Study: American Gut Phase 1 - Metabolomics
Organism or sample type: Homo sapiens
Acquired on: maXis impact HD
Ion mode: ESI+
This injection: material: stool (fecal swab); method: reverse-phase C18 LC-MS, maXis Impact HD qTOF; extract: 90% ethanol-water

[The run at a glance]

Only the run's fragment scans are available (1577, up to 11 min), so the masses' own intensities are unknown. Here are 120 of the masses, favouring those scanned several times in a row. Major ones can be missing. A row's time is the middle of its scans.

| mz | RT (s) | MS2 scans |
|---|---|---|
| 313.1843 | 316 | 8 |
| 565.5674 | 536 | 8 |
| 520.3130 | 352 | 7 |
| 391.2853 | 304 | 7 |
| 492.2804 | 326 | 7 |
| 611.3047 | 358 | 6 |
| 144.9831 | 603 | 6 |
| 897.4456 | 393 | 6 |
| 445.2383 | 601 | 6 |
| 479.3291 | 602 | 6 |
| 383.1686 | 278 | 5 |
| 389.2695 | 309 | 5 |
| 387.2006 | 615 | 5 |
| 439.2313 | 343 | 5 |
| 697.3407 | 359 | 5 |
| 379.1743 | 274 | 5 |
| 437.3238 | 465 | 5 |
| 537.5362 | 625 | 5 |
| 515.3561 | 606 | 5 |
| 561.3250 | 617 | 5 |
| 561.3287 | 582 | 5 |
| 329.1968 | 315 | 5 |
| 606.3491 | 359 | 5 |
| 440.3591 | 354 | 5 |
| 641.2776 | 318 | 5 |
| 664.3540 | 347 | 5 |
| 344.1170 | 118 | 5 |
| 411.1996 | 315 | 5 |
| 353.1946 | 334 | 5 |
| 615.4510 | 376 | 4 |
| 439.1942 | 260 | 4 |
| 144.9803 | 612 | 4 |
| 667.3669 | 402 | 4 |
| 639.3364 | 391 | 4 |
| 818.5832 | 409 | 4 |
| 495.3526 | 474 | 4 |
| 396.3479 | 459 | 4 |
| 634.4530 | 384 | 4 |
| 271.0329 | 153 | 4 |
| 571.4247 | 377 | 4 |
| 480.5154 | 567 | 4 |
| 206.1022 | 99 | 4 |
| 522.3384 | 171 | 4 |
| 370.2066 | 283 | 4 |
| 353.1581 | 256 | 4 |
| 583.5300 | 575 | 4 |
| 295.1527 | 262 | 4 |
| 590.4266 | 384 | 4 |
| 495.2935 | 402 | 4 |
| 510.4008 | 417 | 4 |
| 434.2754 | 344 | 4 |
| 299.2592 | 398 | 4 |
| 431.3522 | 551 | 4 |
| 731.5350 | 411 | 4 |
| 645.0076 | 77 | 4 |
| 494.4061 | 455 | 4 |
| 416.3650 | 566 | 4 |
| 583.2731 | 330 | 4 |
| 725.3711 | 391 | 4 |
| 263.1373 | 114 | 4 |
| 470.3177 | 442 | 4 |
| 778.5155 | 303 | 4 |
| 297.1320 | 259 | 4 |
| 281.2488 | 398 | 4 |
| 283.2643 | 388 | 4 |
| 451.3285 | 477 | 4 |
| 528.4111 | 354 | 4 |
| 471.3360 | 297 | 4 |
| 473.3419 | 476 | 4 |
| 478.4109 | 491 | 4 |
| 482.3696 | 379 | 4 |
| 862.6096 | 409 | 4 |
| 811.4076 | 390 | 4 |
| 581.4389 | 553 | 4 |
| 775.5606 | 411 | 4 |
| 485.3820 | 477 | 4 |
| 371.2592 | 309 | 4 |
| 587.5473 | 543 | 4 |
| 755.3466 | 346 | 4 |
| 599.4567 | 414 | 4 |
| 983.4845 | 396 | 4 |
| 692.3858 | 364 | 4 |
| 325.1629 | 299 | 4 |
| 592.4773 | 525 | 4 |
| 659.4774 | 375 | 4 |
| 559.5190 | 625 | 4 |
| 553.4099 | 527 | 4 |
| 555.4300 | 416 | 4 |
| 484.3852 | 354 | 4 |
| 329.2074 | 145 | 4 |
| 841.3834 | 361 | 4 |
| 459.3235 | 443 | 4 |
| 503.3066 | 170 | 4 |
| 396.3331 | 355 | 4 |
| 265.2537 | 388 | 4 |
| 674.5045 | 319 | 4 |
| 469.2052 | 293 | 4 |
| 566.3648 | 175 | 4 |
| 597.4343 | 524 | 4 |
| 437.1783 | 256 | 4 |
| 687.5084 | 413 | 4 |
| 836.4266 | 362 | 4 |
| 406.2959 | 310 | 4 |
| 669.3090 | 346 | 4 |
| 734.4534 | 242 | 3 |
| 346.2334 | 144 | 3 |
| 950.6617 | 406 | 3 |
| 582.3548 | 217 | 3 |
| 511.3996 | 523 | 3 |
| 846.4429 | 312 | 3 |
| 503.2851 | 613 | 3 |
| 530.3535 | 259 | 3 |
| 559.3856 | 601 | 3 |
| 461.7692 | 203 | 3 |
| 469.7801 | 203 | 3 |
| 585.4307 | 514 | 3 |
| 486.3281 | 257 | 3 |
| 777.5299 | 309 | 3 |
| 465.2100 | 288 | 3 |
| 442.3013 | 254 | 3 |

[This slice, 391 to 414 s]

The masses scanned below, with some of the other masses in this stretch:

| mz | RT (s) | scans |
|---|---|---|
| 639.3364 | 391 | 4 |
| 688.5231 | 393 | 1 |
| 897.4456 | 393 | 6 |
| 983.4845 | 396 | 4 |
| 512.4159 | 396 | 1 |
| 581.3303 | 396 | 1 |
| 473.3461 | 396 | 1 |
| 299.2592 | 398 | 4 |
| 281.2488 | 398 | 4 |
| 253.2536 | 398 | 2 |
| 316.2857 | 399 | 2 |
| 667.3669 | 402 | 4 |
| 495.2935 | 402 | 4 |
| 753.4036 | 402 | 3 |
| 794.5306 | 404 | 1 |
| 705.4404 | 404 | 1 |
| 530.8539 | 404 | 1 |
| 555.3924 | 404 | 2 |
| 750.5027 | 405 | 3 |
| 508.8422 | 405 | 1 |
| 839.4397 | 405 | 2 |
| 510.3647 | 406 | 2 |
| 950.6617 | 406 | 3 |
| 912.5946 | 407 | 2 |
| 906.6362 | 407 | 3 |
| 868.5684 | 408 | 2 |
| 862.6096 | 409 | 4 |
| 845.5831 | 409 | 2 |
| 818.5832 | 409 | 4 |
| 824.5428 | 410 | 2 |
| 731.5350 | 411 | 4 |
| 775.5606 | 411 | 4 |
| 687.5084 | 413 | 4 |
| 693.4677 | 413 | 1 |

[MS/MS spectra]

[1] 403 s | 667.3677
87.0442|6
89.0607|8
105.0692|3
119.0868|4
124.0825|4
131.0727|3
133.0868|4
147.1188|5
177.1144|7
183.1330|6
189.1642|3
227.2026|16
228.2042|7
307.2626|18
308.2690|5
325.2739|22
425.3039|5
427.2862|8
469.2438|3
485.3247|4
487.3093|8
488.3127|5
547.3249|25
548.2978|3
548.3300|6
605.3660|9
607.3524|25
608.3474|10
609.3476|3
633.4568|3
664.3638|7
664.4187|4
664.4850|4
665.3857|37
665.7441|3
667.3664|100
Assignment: Small ions: 105.0692 C8H9+, 87.0442 C4H7O2+.

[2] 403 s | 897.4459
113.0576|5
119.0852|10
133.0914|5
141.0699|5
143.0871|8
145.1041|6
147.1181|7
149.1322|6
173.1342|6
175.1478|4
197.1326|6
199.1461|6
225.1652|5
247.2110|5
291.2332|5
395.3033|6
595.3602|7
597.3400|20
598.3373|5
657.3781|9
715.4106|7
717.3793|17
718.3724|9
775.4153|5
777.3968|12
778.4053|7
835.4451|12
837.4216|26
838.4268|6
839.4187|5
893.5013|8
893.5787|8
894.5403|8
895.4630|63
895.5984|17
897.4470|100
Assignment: Ion formula probably C43H70NaO18+. This scan alone may not settle the call.

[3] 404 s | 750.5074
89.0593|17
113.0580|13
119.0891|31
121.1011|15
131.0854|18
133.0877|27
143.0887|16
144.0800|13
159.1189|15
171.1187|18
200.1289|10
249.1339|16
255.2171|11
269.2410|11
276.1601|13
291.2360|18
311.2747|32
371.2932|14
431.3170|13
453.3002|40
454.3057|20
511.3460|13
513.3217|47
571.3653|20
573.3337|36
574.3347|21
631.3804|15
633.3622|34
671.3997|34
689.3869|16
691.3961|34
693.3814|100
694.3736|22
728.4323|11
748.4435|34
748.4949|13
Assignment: Ion formula probably C42H73NO8P+.

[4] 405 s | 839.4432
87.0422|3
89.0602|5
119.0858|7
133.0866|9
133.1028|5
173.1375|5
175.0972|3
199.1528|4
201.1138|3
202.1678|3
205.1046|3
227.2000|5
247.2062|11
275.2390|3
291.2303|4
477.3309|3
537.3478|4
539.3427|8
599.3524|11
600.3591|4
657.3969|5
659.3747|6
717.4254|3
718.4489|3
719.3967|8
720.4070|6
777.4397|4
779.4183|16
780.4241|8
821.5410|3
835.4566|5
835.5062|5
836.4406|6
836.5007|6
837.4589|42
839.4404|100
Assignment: Ion formula probably C41H68NaO16+. This scan alone may not settle the call.

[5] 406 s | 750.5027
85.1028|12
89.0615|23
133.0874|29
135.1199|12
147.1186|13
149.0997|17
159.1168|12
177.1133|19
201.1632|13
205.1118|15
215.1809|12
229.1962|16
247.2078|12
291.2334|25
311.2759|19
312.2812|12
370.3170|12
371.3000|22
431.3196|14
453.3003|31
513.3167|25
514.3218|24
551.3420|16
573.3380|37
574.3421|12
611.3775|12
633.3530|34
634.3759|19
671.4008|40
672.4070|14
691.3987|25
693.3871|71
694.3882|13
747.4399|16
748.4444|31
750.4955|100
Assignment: Small ions: 159.1168 C12H15+.

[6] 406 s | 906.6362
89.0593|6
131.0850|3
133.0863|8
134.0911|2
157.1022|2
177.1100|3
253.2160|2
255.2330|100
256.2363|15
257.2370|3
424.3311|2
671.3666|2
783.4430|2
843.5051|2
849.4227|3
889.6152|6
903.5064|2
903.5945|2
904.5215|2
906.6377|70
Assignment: Ion formula probably C44H92NO17+. This ion alone may not settle the call.

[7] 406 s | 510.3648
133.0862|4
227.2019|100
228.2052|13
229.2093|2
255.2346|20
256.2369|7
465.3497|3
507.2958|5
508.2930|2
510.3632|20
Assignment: Ion formula probably C25H52NO9+. This scan alone may not settle the call.

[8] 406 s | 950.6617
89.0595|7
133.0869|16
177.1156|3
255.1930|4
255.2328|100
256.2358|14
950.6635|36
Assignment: Likely CCCCCCCCCCCCCC(=O)OCCOCCOCCOCCOCCOCCOCCOCCOCCOCCOCCOCCOCCOCCOCCOCCO or a close isomer (C46H92O18, [M+NH4]+). Likely class: Fatty Acyls.

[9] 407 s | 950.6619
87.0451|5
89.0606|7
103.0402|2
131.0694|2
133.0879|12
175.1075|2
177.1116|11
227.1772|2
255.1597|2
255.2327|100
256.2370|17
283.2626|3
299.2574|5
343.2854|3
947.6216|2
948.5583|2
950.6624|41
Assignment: Likely CCCCCCCCCCCCCC(=O)OCCOCCOCCOCCOCCOCCOCCOCCOCCOCCOCCOCCOCCOCCOCCOCCO or a close isomer (C46H92O18, [M+NH4]+). Likely class: Fatty Acyls.

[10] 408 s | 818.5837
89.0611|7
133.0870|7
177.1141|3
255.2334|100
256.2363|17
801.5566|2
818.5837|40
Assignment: Ion formula probably C40H84NO15+. This scan alone may not settle the call.

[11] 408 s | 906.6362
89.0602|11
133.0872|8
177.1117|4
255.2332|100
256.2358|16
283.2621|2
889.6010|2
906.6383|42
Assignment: Ion formula probably C44H92NO17+. This ion alone may not settle the call.

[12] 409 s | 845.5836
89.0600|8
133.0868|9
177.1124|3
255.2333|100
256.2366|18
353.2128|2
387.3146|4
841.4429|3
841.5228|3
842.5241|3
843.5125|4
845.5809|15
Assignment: Ion formula probably C42H85O16+. This ion alone may not settle the call.

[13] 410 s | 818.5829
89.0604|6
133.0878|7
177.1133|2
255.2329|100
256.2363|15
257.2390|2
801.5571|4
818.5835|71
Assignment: Likely CCCCCCCCCCCCCC(=O)OCCOCCOCCOCCOCCOCCOCCOCCOCCOCCOCCOCCOCCO or a close isomer (C40H80O15, [M+NH4]+). Likely class: Fatty Acyls.

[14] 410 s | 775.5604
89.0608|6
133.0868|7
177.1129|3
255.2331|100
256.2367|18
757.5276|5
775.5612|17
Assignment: Ion formula probably C39H81O14+. The selected precursor is its M+2 isotope peak.

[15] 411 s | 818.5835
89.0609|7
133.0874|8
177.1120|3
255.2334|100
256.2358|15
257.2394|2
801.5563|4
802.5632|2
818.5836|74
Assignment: Ion formula probably C40H84NO15+. This scan alone may not settle the call.

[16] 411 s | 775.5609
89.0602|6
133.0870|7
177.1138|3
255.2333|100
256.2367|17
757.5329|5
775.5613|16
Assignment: Ion formula probably C39H81O14+. The selected precursor is its M+2 isotope peak.

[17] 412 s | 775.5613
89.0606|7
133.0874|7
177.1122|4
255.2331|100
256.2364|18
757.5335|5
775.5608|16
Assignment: Ion formula probably C39H81O14+. The selected precursor is its M+2 isotope peak.

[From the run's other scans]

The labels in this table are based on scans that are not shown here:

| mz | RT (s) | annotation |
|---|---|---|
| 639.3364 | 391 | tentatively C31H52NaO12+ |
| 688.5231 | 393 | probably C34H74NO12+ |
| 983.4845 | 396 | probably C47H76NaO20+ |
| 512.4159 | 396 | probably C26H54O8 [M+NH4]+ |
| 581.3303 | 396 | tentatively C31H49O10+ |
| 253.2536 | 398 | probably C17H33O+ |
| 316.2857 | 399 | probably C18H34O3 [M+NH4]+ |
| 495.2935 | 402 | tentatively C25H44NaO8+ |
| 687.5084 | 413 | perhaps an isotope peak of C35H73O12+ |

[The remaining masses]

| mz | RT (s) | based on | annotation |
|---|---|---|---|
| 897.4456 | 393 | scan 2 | tentatively C43H70NaO18+ |
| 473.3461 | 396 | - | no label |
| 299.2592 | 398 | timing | probably [M+H]+ of the molecule that gives 316.2857 (C18H34O3) |
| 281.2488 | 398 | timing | probably [M+H-H2O]+ of the molecule that gives 316.2857 (C18H34O3) |
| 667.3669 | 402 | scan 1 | no label |
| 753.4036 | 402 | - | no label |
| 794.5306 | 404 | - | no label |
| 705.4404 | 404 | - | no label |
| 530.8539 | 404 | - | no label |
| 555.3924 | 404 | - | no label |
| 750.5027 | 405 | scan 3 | tentatively C42H73NO8P+ |
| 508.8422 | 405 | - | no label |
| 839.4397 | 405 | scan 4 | tentatively C41H68NaO16+ |
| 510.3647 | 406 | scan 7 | tentatively C25H52NO9+ |
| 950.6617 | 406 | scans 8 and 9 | likely CCCCCCCCCCCCCC(=O)OCCOCCOCCOCCOCCOCCOCCOCCOCCOCCOCCOCCOCCOCCOCCOCCO or an isomer, C46H92O18 [M+NH4]+, usually a lab contaminant |
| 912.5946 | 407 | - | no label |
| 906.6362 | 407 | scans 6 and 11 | tentatively C44H92NO17+ |
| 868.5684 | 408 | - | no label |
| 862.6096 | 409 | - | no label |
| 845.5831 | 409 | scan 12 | tentatively C42H85O16+ |
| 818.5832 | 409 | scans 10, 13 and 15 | likely CCCCCCCCCCCCCC(=O)OCCOCCOCCOCCOCCOCCOCCOCCOCCOCCOCCOCCOCCO or an isomer, C40H80O15 [M+NH4]+, usually a lab contaminant |
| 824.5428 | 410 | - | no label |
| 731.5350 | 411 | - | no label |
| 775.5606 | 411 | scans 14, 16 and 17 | perhaps an isotope peak of C39H81O14+ |
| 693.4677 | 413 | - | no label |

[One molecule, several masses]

- At 399 s, 3 masses probably come from one molecule, C18H34O3: 316.2857 [M+NH4]+, 299.2592 [M+H]+ and 281.2488 [M+H-H2O]+.